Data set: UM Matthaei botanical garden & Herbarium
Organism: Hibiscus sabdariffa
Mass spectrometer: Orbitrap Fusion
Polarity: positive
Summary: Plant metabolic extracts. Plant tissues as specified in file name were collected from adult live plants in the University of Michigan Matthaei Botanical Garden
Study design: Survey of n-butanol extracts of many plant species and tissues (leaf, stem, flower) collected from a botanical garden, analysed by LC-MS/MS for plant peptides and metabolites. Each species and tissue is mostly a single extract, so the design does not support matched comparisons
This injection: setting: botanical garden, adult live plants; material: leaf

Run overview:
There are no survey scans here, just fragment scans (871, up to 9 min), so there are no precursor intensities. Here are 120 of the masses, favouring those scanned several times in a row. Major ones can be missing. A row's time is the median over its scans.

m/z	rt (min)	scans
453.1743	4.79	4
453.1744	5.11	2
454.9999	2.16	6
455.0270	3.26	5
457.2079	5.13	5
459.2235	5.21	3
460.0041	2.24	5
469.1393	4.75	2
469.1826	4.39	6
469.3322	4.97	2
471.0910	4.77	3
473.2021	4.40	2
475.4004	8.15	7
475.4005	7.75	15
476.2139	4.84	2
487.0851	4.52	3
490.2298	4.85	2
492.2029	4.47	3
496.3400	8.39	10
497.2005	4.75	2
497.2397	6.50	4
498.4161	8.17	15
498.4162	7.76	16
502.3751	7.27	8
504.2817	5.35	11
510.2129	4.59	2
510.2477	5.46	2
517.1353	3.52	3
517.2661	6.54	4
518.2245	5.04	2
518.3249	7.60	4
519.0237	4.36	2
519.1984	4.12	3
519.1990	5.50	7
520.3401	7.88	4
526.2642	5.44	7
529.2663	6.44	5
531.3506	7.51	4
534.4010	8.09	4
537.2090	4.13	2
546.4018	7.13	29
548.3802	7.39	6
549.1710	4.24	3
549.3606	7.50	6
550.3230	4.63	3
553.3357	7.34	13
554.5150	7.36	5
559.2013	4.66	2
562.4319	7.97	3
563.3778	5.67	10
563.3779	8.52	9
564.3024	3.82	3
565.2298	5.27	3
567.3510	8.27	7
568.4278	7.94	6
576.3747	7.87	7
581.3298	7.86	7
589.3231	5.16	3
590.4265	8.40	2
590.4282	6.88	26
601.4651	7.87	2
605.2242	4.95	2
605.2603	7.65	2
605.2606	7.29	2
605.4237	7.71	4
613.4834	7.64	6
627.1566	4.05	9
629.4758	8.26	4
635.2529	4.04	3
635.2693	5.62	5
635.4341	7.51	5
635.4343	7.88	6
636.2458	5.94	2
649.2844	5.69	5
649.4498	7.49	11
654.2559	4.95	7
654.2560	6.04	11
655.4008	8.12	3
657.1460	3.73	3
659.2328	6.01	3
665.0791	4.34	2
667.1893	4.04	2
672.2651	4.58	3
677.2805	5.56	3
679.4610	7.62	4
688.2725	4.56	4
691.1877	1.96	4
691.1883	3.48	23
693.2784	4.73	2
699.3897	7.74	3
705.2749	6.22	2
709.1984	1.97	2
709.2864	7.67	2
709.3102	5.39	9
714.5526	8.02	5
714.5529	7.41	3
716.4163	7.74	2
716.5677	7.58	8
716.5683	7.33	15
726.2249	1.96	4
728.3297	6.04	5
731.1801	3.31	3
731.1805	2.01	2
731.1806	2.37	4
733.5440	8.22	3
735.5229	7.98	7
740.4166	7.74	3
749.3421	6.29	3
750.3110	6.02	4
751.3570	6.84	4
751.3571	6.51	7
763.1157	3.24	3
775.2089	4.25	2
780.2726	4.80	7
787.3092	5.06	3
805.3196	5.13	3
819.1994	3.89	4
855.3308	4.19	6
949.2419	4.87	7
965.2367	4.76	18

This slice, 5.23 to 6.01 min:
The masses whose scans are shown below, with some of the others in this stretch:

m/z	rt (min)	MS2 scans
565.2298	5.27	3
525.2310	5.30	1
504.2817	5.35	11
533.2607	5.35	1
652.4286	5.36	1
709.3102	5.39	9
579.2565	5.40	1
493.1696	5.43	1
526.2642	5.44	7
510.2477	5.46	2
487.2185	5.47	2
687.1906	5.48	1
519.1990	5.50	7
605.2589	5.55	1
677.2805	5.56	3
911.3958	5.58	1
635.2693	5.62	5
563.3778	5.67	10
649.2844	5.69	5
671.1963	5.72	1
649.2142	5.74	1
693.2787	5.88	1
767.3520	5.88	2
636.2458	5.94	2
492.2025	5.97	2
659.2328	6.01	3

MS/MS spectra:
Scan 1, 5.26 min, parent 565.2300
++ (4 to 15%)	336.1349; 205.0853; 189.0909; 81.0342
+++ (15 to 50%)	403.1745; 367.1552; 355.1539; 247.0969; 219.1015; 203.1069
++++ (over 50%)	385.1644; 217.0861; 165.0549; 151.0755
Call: Fragments with one fitting formula: 81.0342 C5H5O+. Tentative formulas, best first: C28H37O12+ 0.35.

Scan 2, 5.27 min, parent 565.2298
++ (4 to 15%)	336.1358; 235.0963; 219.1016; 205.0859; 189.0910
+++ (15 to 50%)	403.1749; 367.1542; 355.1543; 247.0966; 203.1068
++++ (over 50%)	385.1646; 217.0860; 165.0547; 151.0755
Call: Tentative formulas, best first: C28H37O12+ 0.41.

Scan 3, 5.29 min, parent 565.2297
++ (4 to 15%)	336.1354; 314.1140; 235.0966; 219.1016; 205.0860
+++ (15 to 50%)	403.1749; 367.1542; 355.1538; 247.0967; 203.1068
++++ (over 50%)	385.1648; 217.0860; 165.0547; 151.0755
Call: Precursor loses C6H12O6 to 385.1648. Tentative formulas, best first: C28H37O12+ 0.42.

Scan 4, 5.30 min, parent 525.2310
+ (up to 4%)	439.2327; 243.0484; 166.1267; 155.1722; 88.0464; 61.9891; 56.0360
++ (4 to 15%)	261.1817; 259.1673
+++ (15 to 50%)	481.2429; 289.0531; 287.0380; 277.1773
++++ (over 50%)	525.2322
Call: C24H38NaO11+; most likely C24H38O11 as [M+Na]+. No structure assigned.
Peak assignments:
  525.2322 = C24H38NaO11+ (precursor)
  481.2429 = C23H38NaO9+
  289.0531 = C9H14NaO9+
  287.0380 = C9H12NaO9+
  277.1773 = C15H26NaO3+
  261.1817 = C15H26NaO2+
  259.1673 = C15H24NaO2+
  243.0484 = C8H12NaO7+

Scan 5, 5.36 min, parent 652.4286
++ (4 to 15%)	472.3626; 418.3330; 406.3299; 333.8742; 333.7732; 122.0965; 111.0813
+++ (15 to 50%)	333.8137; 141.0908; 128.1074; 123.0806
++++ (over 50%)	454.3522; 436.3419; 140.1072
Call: Fragments with one fitting formula: 140.1072 C8H14NO+, 128.1074 C7H14NO+, 123.0806 C8H11O+, 122.0965 C8H12N+, 111.0813 C7H11O+.

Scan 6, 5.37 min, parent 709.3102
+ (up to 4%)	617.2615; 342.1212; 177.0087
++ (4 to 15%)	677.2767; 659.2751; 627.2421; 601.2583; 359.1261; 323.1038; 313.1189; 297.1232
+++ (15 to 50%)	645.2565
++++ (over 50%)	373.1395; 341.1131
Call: Tentative composition C35H49O15+. A better scan would help confirm this. Much of the strong signal is not assigned to this ion.

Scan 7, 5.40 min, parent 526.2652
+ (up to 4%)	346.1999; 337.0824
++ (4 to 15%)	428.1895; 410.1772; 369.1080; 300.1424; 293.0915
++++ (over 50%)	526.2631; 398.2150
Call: C26H40NO10+; most likely C26H36O10 as [M+NH4]+. No structure assigned. A better scan would help confirm this.

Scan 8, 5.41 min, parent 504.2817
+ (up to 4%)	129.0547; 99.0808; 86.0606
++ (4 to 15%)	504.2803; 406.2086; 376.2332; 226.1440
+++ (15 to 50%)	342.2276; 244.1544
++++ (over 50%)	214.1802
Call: Tentative composition C24H42NO10+.
Peak assignments:
  504.2803 = C24H42NO10+ (precursor)
  406.2086 = C18H32NO9+
  376.2332 = C18H34NO7+
  342.2276 = C18H32NO5+
  244.1544 = C12H22NO4+
  226.1440 = C12H20NO3+
  214.1802 = C12H24NO2+

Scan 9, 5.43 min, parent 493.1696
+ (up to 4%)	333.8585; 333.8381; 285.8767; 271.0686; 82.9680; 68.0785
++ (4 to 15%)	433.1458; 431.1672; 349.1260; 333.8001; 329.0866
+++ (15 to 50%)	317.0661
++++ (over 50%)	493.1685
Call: Tentative composition C22H30NaO11+. A better scan would help confirm this.

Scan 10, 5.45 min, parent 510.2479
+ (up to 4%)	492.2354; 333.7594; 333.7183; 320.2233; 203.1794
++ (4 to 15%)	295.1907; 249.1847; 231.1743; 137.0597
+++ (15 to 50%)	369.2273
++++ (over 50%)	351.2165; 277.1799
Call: Tentative formulas, best first: C29H36NO7+ 0.88. The first would be C29H35NO7 as [M+H]+. If C29H36NO7+: fragment formulas: 351.2165 C20H31O5+, 295.1907 C17H27O4+, 277.1799 C17H25O3+, 249.1847 C16H25O2+, 231.1743 C16H23O+, 137.0597 C8H9O2+.

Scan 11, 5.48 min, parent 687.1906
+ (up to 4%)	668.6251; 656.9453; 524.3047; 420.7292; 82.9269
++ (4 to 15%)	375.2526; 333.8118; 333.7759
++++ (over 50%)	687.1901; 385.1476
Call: Tentative composition C31H36NaO16+.
Peak assignments:
  687.1901 = C31H36NaO16+ (precursor)
  385.1476 = C16H26NaO9+

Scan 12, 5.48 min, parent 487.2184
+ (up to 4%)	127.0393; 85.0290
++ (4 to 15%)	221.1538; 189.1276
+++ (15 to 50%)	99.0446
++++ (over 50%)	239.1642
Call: Tentative composition C23H35O11+. Another ion of the same compound would help confirm this.
Peak assignments:
  239.1642 = C14H23O3+
  221.1538 = C14H21O2+
  189.1276 = C13H17O+
  99.0446 = C5H7O2+

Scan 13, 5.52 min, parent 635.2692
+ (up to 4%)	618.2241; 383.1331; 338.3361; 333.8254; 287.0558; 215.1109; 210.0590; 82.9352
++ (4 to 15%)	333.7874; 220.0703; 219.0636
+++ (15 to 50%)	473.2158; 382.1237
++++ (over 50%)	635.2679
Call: C30H44NaO13+; most likely C30H44O13 as [M+Na]+. No structure assigned.
Peak assignments:
  635.2679 = C30H44NaO13+ (precursor)
  473.2158 = C24H34NaO8+
  382.1237 = C16H23NaO9+•
  287.0558 = C15H11O6+
  220.0703 = C10H13NaO4+•
  219.0636 = C10H12NaO4+

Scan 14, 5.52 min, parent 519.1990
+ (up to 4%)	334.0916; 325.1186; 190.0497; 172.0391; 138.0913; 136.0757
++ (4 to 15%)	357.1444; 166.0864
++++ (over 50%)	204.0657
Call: Tentative formulas, best first: C25H31N2O10+ 0.09.

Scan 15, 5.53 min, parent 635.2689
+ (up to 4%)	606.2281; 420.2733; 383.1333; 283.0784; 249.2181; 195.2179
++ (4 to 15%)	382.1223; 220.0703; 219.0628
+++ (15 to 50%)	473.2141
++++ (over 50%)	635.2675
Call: C30H44NaO13+; most likely C30H44O13 as [M+Na]+. No structure assigned.
Peak assignments:
  635.2675 = C30H44NaO13+ (precursor)
  473.2141 = C24H34NaO8+
  382.1223 = C16H23NaO9+•
  283.0784 = C11H16NaO7+
  249.2181 = C15H30NaO+
  220.0703 = C10H13NaO4+•
  219.0628 = C10H12NaO4+

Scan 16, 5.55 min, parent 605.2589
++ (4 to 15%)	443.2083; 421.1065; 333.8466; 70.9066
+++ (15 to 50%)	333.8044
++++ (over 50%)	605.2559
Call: Tentative composition C29H42NaO12+. A better scan would help confirm this.

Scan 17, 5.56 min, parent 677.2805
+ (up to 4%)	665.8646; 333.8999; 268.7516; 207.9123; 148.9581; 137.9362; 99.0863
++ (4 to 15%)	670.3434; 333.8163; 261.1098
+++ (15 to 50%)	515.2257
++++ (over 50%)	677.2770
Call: Tentative composition C32H46NaO14+. A better scan would help confirm this.
Peak assignments:
  677.2770 = C32H46NaO14+ (precursor)
  515.2257 = C26H36NaO9+
  261.1098 = C13H18NaO4+

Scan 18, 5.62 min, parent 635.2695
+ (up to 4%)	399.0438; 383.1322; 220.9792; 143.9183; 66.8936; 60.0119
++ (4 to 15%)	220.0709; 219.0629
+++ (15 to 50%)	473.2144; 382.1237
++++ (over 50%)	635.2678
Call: C30H44NaO13+; most likely C30H44O13 as [M+Na]+. No structure assigned.
Peak assignments:
  635.2678 = C30H44NaO13+ (precursor)
  473.2144 = C24H34NaO8+
  382.1237 = C16H23NaO9+•
  220.0709 = C10H13NaO4+•
  219.0629 = C10H12NaO4+

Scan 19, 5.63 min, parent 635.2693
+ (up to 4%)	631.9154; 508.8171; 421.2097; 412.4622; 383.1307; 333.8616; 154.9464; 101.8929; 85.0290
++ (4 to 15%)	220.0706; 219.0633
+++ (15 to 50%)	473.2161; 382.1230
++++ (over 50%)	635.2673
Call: C30H44NaO13+; most likely C30H44O13 as [M+Na]+. No structure assigned.
Peak assignments:
  635.2673 = C30H44NaO13+ (precursor)
  473.2161 = C24H34NaO8+
  383.1307 = C16H24NaO9+
  382.1230 = C16H23NaO9+•
  220.0706 = C10H13NaO4+•
  219.0633 = C10H12NaO4+
  85.0290 = C4H5O2+

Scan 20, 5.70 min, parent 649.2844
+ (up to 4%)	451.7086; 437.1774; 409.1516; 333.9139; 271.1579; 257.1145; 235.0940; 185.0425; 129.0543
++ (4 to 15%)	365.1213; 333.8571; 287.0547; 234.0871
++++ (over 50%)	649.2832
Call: C31H46NaO13+; most likely C31H46O13 as [M+Na]+. No structure assigned. A better scan would help confirm this.
Peak assignments:
  649.2832 = C31H46NaO13+ (precursor)
  437.1774 = C20H30NaO9+
  409.1516 = C20H25O9+
  365.1213 = C16H22NaO8+
  287.0547 = C15H11O6+
  257.1145 = C14H18NaO3+
  235.0940 = C11H16NaO4+
  234.0871 = C11H15NaO4+•
  185.0425 = C6H10NaO5+
  129.0543 = C6H9O3+

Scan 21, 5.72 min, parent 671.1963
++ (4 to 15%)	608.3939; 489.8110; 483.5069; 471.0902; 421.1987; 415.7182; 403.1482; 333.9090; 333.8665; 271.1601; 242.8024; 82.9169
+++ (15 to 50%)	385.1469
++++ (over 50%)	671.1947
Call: The ion is C31H36NaO15+. Another ion of the same compound would help confirm this.

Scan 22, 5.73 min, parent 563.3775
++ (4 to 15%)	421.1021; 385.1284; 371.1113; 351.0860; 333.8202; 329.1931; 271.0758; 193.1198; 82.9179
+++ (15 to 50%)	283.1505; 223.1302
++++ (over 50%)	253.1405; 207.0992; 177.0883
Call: Tentative formulas, best first: C27H56NaO10+ 0.25.

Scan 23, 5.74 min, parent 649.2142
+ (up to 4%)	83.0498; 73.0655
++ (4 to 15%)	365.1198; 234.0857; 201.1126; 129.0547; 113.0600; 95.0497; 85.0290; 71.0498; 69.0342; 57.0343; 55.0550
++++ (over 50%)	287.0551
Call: C31H37O15+; most likely C31H36O15 as [M+H]+. No structure assigned.
Peak assignments:
  287.0551 = C15H11O6+
  201.1126 = C10H17O4+
  129.0547 = C6H9O3+
  113.0600 = C6H9O2+
  95.0497 = C6H7O+
  85.0290 = C4H5O2+
  71.0498 = C4H7O+
  69.0342 = C4H5O+
  57.0343 = C3H5O+
  55.0550 = C4H7+

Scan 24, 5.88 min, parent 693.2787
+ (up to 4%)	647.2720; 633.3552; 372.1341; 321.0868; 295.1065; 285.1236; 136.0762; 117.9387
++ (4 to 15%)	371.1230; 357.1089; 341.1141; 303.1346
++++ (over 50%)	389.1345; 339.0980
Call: Tentative formulas, best first: C38H42N2NaO9+ 0.47.

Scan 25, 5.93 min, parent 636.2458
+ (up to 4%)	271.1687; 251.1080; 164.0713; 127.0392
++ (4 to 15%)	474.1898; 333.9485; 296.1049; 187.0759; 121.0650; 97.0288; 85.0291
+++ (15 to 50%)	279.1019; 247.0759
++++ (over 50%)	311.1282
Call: Tentative composition C34H38NO11+. Another ion of the same compound would help confirm this.
Peak assignments:
  474.1898 = C28H28NO6+
  311.1282 = C19H19O4+
  279.1019 = C18H15O3+
  247.0759 = C17H11O2+
  187.0759 = C12H11O2+
  121.0650 = C8H9O+
  97.0288 = C5H5O2+
  85.0291 = C4H5O2+

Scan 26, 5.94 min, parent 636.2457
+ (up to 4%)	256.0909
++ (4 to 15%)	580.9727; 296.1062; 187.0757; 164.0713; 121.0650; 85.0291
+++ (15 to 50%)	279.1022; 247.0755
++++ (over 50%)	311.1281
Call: Tentative composition C34H38NO11+. Another ion of the same compound would help confirm this.
Peak assignments:
  311.1281 = C19H19O4+
  296.1062 = C21H14NO+
  279.1022 = C18H15O3+
  247.0755 = C17H11O2+
  187.0757 = C12H11O2+
  164.0713 = C9H10NO2+
  121.0650 = C8H9O+
  85.0291 = C4H5O2+

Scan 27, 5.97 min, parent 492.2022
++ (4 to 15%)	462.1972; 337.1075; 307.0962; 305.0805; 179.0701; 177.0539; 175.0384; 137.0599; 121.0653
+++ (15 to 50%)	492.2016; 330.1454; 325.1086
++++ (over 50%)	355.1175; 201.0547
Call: The ion is C28H30NO7+.
Peak assignments:
  492.2016 = C28H30NO7+ (precursor)
  355.1175 = C20H19O6+
  337.1075 = C20H17O5+
  330.1454 = C19H22O5+•
  325.1086 = C19H17O5+
  307.0962 = C19H15O4+
  305.0805 = C19H13O4+
  201.0547 = C12H9O3+
  179.0701 = C10H11O3+
  177.0539 = C10H9O3+
  175.0384 = C10H7O3+
  137.0599 = C8H9O2+
  121.0653 = C8H9O+

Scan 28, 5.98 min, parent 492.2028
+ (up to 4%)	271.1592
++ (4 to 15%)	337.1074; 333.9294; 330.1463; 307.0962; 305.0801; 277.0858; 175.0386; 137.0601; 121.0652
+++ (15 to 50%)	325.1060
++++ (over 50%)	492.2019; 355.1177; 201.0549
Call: The ion is C28H30NO7+.
Peak assignments:
  492.2019 = C28H30NO7+ (precursor)
  355.1177 = C20H19O6+
  337.1074 = C20H17O5+
  325.1060 = C19H17O5+
  307.0962 = C19H15O4+
  305.0801 = C19H13O4+
  277.0858 = C18H13O3+
  201.0549 = C12H9O3+
  175.0386 = C10H7O3+
  137.0601 = C8H9O2+
  121.0652 = C8H9O+

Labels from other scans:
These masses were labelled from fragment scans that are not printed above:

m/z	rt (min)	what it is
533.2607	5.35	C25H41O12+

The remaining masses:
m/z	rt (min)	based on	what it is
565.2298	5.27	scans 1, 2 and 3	unknown
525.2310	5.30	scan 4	probably C24H38O11 [M+Na]+
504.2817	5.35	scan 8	tentatively C24H42NO10+
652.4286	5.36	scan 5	unknown
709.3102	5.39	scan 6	tentatively C35H49O15+ (the spectrum may be mixed)
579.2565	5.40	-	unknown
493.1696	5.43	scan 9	tentatively C22H30NaO11+
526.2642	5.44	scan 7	probably C26H36O10 [M+NH4]+
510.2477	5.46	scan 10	unknown
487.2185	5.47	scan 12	tentatively C23H35O11+
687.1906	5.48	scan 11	tentatively C31H36NaO16+
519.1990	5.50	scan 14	unknown
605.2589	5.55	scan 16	tentatively C29H42NaO12+
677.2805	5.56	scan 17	tentatively C32H46NaO14+
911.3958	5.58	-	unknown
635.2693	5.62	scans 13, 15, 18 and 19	probably C30H44O13 [M+Na]+
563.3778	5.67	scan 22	unknown
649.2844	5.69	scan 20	probably C31H46O13 [M+Na]+
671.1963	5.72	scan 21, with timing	probably [M+Na]+ of the molecule that gives 649.2142 (C31H36O15)
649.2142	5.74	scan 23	probably C31H36O15 [M+H]+
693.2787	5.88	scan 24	unknown
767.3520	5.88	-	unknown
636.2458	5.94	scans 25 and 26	tentatively C34H38NO11+
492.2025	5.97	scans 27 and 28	C28H30NO7+
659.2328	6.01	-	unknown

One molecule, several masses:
- At 5.74 min, 2 masses probably come from one molecule, C31H36O15: 649.2142 [M+H]+ and 671.1963 [M+Na]+.